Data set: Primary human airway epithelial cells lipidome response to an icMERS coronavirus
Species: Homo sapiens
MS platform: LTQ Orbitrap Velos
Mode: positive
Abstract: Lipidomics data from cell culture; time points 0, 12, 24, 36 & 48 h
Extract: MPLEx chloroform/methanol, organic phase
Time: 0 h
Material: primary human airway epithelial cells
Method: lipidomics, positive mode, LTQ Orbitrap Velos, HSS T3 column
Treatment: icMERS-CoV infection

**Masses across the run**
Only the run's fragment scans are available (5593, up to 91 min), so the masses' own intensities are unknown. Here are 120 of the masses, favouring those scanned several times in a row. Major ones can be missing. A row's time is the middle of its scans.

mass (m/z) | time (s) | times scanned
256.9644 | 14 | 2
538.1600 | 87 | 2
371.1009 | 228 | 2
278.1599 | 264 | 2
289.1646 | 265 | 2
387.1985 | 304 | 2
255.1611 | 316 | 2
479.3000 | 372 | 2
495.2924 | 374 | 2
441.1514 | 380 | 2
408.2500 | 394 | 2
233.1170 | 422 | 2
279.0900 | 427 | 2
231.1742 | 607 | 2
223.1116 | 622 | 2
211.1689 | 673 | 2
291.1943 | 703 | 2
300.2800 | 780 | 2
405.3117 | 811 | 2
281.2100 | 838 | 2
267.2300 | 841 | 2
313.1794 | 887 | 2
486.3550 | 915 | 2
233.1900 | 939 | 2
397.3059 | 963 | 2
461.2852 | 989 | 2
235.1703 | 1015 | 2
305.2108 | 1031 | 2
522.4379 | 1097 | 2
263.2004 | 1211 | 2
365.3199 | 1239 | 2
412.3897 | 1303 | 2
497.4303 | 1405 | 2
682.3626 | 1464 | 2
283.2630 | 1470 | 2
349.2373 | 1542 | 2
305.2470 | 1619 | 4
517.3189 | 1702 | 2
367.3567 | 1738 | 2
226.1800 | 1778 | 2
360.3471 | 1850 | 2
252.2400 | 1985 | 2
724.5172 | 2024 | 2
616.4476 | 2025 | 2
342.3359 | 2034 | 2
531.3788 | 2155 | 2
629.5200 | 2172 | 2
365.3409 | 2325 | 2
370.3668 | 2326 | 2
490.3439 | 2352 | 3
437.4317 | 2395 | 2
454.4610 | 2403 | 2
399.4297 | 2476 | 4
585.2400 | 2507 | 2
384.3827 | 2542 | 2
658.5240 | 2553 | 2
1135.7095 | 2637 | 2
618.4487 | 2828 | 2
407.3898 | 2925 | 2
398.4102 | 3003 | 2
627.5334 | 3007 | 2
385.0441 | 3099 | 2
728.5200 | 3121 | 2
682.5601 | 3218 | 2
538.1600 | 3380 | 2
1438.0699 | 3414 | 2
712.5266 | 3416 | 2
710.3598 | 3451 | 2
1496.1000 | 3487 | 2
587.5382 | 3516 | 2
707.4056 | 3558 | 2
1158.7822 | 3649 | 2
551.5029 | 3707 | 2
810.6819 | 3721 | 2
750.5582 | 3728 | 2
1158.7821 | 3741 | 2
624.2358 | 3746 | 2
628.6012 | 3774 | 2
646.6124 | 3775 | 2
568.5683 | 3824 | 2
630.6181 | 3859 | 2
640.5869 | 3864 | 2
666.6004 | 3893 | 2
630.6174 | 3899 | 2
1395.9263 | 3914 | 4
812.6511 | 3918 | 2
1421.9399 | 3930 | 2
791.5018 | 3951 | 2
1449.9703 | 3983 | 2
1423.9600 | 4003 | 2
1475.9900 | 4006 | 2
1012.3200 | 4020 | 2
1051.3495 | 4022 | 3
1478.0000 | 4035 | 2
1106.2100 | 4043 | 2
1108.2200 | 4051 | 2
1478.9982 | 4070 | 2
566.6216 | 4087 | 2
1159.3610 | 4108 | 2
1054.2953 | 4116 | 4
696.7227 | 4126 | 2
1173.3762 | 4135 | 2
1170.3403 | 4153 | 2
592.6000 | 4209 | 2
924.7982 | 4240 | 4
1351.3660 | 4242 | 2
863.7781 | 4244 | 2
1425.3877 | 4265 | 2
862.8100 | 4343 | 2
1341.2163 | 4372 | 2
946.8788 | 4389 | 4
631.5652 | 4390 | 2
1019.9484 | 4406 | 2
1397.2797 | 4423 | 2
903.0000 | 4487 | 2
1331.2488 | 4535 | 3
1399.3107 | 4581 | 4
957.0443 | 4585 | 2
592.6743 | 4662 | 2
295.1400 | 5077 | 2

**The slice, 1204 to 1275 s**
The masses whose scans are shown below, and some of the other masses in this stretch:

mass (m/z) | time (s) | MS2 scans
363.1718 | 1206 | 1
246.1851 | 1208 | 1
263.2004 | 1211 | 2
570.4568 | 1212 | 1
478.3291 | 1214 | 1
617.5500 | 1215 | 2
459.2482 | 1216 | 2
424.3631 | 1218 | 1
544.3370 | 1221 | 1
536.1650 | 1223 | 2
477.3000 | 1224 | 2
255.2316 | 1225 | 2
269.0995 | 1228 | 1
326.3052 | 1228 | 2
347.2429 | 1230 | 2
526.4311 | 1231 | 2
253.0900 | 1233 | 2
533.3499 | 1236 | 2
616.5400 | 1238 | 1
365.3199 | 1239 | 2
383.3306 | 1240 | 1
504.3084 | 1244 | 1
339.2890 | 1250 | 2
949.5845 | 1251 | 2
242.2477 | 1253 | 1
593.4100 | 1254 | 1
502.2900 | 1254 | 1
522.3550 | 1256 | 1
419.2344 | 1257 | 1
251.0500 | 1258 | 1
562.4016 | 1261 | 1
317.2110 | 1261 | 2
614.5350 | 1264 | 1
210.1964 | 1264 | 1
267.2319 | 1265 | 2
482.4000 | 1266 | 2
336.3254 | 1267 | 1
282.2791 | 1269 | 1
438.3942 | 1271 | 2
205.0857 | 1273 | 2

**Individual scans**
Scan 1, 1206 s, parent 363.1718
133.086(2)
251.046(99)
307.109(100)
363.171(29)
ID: Likely formula C20H27O4P ([M+H]+, ion C20H28O4P+). Class: Organic phosphoric acids and derivatives.
Ranked candidates for C20H27O4P [M+H]+: bis(4-tert-butylphenyl) hydrogen phosphate, CC(C)(C)c1ccc(OP(=O)(O)Oc2ccc(C(C)(C)C)cc2)cc1, p=0.28; bis(2-tert-butylphenyl) hydrogen phosphate, CC(C)(C)c1ccccc1OP(=O)(O)Oc1ccccc1C(C)(C)C, p=0.08; other, p=0.64
Fragment ions: 251.046 C12H12O4P+; 307.109 C16H20O4P+ (loss of C4H8); 363.171 C20H28O4P+ precursor

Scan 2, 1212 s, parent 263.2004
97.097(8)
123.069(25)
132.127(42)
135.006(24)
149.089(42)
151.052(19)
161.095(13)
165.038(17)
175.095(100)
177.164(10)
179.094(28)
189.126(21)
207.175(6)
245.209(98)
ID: Composition C17H27O2+; not identified further. A better scan would help confirm this. Some main peaks are unassigned, so the spectrum may be mixed.

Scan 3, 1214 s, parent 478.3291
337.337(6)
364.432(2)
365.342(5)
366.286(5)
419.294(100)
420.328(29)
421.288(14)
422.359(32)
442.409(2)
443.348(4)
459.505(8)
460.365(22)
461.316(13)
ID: Composition C24H49NO6P+; not identified further. A better scan would help confirm this.

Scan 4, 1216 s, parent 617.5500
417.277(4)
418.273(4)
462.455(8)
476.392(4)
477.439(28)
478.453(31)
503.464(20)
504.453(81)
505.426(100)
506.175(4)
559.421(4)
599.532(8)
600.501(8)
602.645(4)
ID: Candidate ion formulas, none certain: C40H73O4+, score 0.12. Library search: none.

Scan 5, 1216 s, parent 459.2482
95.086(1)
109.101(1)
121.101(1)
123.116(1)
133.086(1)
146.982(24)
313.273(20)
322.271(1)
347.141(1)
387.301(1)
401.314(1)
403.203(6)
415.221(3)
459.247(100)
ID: Likely formula C21H41O7P ([M+Na]+, ion C21H41NaO7P+). Class: Glycerophospholipids.
Ranked candidates for C21H41O7P [M+Na]+: C=COP(=O)(O)OCC(O)COC(=O)CCCCCCCCCCCCCCC, p=0.25; CCCCCCCCCCCCCCCC(=O)OCC(O)COP1(=O)OCCO1 (in silico), p=0.10; other, p=0.65
Fragment ions: 109.101 C8H13+; 123.116 C9H15+; 133.086 C6H13O3+; 146.982 C2H5NaO4P+; 313.273 C19H37O3+; 415.221 C19H37NaO6P+ (loss of C2H4O); 459.247 C21H41NaO7P+ precursor

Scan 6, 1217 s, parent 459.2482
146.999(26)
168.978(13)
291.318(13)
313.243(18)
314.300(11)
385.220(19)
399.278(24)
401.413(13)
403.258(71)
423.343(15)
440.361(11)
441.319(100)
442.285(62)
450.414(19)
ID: Tentative composition C21H41NaO7P+. A better scan would help confirm this.

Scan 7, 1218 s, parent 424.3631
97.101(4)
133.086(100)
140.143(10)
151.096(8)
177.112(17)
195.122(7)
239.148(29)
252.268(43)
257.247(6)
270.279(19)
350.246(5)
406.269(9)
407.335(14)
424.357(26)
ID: [M+NH4]+ of C22H46O6; probably Laureth-5, CCCCCCCCCCCCOCCOCCOCCOCCOCCO or a near isomer. Class: Organooxygen compounds.
Fragment ions: 151.096 C6H15O4+; 195.122 C8H19O5+; 239.148 C10H23O6+; 407.335 C22H47O6+ (loss of NH3)

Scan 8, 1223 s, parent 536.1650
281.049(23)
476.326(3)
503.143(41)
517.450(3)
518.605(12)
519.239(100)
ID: Likely siloxane background ion. A better scan would help confirm this.

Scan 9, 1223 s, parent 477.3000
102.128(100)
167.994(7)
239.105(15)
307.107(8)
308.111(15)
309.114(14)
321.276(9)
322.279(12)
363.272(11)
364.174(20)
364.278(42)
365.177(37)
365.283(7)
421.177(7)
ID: Fragments with one fitting formula: 102.128 C6H16N+. No confident formula. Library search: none.

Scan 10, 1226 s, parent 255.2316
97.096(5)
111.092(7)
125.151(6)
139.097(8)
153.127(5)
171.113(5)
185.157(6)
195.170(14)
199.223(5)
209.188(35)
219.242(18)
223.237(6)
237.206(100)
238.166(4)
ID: Composition C16H31O2+; not identified further. A better scan would help confirm this. Some main peaks are unassigned, so the spectrum may be mixed.

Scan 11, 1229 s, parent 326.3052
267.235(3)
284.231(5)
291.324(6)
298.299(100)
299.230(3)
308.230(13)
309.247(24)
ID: Composition C20H40NO2+; not identified further. A better scan would help confirm this. Some main peaks are unassigned, so the spectrum may be mixed.

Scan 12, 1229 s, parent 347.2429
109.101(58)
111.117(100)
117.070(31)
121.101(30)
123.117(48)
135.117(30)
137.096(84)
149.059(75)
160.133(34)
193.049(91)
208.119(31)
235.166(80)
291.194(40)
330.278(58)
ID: Fragments with one fitting formula: 135.117 C10H15+, 123.117 C9H15+, 121.101 C9H13+, 117.070 C9H9+, 111.117 C8H15+, 109.101 C8H13+. No confident formula. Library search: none.

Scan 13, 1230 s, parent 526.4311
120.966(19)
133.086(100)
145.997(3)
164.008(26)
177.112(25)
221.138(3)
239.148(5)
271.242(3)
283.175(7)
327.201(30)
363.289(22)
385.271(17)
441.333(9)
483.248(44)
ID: Tentative composition C27H60NO8+.
Ranked candidates for C27H56O8 [M+NH4]+: CCCCCCCCCCCCCOCCOCCOCCOCCOCCOCCOCCO, p=0.34; CC(C)CCCCCCCCCCOCCOCCOCCOCCOCCOCCOCCO, p=0.08; other, p=0.58
Fragment ions: 239.148 C10H23O6+; 283.175 C12H27O7+; 327.201 C14H31O8+

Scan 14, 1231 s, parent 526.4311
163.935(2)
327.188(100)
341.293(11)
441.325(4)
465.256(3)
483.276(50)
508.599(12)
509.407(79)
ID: Tentative composition C27H60NO8+. A better scan would help confirm this.

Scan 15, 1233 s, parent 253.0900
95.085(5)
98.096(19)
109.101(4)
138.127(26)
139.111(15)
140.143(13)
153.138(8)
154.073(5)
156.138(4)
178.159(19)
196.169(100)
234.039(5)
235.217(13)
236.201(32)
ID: Fragments with one fitting formula: 139.111 C9H15O+. No confident formula. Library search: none.

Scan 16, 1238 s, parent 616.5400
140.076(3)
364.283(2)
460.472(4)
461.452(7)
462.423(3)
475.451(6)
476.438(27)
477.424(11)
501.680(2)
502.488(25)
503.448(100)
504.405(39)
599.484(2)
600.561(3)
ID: Likely inorganic or metal-containing ion. A better scan would help confirm this.

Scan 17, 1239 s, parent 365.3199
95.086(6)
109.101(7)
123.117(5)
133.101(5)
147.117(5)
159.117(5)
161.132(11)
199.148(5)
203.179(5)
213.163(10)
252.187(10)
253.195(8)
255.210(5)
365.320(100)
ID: Tentative composition C27H41+.
Fragment ions: 95.086 C7H11+; 109.101 C8H13+; 123.117 C9H15+; 133.101 C10H13+; 147.117 C11H15+; 159.117 C12H15+; 161.132 C12H17+; 199.148 C15H19+; 203.179 C15H23+; 213.163 C16H21+; 252.187 C19H24+•; 253.195 C19H25+; 255.210 C19H27+; 365.320 C27H41+ precursor

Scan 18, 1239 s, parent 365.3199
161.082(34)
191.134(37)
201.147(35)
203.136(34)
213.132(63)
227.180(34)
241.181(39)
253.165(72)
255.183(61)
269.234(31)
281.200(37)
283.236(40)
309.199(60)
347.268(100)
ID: Tentative composition C27H41+. A better scan would help confirm this. Some main peaks are unassigned, so the spectrum may be mixed.

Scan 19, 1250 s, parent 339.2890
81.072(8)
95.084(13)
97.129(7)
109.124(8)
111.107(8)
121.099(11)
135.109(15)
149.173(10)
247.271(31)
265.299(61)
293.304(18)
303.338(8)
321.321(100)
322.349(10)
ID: Composition C21H39O3+; not identified further. A better scan would help confirm this. Some main peaks are unassigned, so the spectrum may be mixed.

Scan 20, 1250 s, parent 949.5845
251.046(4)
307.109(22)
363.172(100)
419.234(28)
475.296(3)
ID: Tentative composition C56H87O8P2+.
Fragment ions: 307.109 C16H20O4P+; 363.172 C20H28O4P+; 419.234 C24H36O4P+

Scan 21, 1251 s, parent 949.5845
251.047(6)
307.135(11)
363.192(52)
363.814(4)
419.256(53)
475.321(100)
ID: Tentative composition C56H87O8P2+. A better scan would help confirm this.

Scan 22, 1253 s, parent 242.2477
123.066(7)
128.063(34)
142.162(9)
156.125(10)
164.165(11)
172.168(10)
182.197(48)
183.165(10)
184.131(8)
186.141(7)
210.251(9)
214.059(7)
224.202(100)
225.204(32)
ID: No confident formula. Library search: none.

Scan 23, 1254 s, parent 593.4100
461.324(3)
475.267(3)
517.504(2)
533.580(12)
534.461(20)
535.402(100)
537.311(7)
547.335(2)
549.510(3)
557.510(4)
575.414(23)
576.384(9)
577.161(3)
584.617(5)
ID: Candidate ion formulas, none certain: C40H53N2O2+, score 0.10. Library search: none.

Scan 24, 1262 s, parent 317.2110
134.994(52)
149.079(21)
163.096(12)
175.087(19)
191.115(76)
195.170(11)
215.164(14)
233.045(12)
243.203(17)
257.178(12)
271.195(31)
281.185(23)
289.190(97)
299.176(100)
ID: Composition C20H29O3+; not identified further. A better scan would help confirm this. Some main peaks are unassigned, so the spectrum may be mixed.

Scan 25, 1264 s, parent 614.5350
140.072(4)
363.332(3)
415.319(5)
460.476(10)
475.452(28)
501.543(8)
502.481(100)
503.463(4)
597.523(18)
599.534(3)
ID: Candidate ion formulas, none certain: C36H72NO6+, score 0.13. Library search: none.

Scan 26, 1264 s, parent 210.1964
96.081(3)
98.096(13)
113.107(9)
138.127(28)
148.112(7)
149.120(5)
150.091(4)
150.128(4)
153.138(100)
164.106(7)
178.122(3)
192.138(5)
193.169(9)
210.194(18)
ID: Likely formula C12H23N3 ([M+H]+, ion C12H24N3+).
Fragment ions: 98.096 C6H12N+; 113.107 C6H13N2+ (loss of C6H11N); 138.127 C9H16N+ (loss of C3H8N2); 153.138 C9H17N2+ (loss of C3H7N); 193.169 C12H21N2+ (loss of NH3); 210.194 C12H24N3+ precursor

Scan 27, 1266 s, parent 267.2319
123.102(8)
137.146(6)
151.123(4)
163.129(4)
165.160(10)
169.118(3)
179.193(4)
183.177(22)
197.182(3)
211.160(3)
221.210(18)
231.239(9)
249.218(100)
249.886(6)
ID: Composition C17H31O2+; not identified further. A better scan would help confirm this.

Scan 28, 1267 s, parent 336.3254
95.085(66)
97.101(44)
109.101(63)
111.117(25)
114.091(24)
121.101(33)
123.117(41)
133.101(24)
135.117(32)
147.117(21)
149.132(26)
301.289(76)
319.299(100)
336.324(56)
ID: Tentatively the lipid FA 22:2 amide (C22H41NO, [M+H]+).
Fragment ions: 95.085 C7H11+; 97.101 C7H13+; 109.101 C8H13+; 111.117 C8H15+; 114.091 C6H12NO+; 121.101 C9H13+; 123.117 C9H15+; 133.101 C10H13+; 135.117 C10H15+; 147.117 C11H15+; 149.132 C11H17+; 301.289 C22H37+ (loss of H2O + NH3); 319.299 C22H39O+ (loss of NH3); 336.324 C22H42NO+ precursor

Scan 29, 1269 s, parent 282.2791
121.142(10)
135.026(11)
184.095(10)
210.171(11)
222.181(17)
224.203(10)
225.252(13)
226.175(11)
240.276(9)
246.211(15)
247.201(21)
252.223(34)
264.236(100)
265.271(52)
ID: Tentative composition C18H36NO+. Some main peaks are unassigned, so the spectrum may be mixed.

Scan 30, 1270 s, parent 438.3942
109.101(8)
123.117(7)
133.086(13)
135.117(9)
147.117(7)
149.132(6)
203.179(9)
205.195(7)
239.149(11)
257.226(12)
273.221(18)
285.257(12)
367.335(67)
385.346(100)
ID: Likely formula C27H48O3 ([M+NH4]+, ion C27H52NO3+). Class: Steroids and steroid derivatives.
Ranked candidates for C27H48O3 [M+NH4]+: Cholestane-3,5,6-triol, CC(C)CCCC(C)C1CCC2C3CC(O)C4(O)CC(O)CCC4(C)C3CCC12C, p=0.07; 5beta-Cholestane-3beta,7alpha,25-triol, CC(CCCC(C)(C)O)C1CCC2C3C(O)CC4CC(O)CCC4(C)C3CCC12C, p=0.04; 5beta-cholestane-3alpha,7alpha,12alpha-triol, CC(C)CCCC(C)C1CCC2C3C(O)CC4CC(O)CCC4(C)C3CC(O)C12C, p=0.04; other, p=0.85
Fragment ions: 109.101 C8H13+; 123.117 C9H15+; 135.117 C10H15+; 147.117 C11H15+; 149.132 C11H17+; 203.179 C15H23+; 205.195 C15H25+; 367.335 C27H43+; 385.346 C27H45O+ (loss of 2 H2O + NH3)

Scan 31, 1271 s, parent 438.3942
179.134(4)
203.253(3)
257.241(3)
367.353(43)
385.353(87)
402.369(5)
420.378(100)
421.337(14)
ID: Tentative composition C27H52NO3+.

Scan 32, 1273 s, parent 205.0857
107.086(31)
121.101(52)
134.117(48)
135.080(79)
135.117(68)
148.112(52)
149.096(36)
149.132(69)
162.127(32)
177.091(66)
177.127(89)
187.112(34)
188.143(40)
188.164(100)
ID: Tentative composition C12H13O3+.

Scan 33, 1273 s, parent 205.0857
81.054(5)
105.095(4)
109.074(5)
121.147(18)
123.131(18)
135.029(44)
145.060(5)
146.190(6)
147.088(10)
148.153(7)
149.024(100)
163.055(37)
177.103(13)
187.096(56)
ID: Tentative composition C12H13O3+. A better scan would help confirm this. Some main peaks are unassigned, so the spectrum may be mixed.

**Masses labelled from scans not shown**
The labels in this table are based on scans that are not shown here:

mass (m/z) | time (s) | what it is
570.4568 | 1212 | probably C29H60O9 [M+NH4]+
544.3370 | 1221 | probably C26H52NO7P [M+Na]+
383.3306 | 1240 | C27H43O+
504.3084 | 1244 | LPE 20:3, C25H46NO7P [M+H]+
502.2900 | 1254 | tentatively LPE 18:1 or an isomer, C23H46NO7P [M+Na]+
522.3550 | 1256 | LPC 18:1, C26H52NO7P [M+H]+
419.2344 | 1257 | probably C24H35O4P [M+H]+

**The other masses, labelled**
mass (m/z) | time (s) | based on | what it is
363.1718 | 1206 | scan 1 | probably C20H27O4P [M+H]+
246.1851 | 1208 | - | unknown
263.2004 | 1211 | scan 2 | probably C17H27O2+ (the spectrum may be mixed)
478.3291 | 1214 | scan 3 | probably C24H49NO6P+
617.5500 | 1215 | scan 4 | unknown
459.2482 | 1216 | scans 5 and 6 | probably C21H41O7P [M+Na]+
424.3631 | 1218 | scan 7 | likely Laureth-5 or an isomer, C22H46O6 [M+NH4]+, usually a lab contaminant
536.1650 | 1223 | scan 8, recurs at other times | probably a siloxane background ion (perhaps background, or a peak's tail)
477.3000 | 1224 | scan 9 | unknown
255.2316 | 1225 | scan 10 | probably C16H31O2+ (the spectrum may be mixed)
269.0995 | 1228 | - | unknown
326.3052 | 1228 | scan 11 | probably C20H40NO2+ (the spectrum may be mixed)
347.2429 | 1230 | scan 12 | unknown
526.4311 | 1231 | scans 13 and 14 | tentatively C27H60NO8+
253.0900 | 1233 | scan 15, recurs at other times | unknown (perhaps background, or a peak's tail)
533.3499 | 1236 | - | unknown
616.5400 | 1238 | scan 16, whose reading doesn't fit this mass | unknown
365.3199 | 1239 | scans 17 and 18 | tentatively C27H41+
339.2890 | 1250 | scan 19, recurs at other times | probably C21H39O3+ (the spectrum may be mixed) (perhaps background, or a peak's tail)
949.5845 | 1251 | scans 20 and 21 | tentatively C56H87O8P2+
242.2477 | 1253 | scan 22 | unknown
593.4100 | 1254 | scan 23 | unknown
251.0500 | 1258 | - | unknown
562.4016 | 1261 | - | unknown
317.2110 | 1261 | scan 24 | probably C20H29O3+ (the spectrum may be mixed)
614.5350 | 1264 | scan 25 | unknown
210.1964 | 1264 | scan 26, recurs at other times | probably C12H23N3 [M+H]+ (perhaps background, or a peak's tail)
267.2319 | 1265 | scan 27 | probably C17H31O2+
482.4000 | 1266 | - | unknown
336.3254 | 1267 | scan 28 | tentatively FA 22:2 amide, C22H41NO [M+H]+, usually a lab contaminant
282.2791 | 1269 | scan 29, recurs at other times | tentatively C18H36NO+ (the spectrum may be mixed) (perhaps background, or a peak's tail)
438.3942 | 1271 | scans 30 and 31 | probably C27H48O3 [M+NH4]+
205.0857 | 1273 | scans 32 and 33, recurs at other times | tentatively C12H13O3+ (perhaps background, or a peak's tail)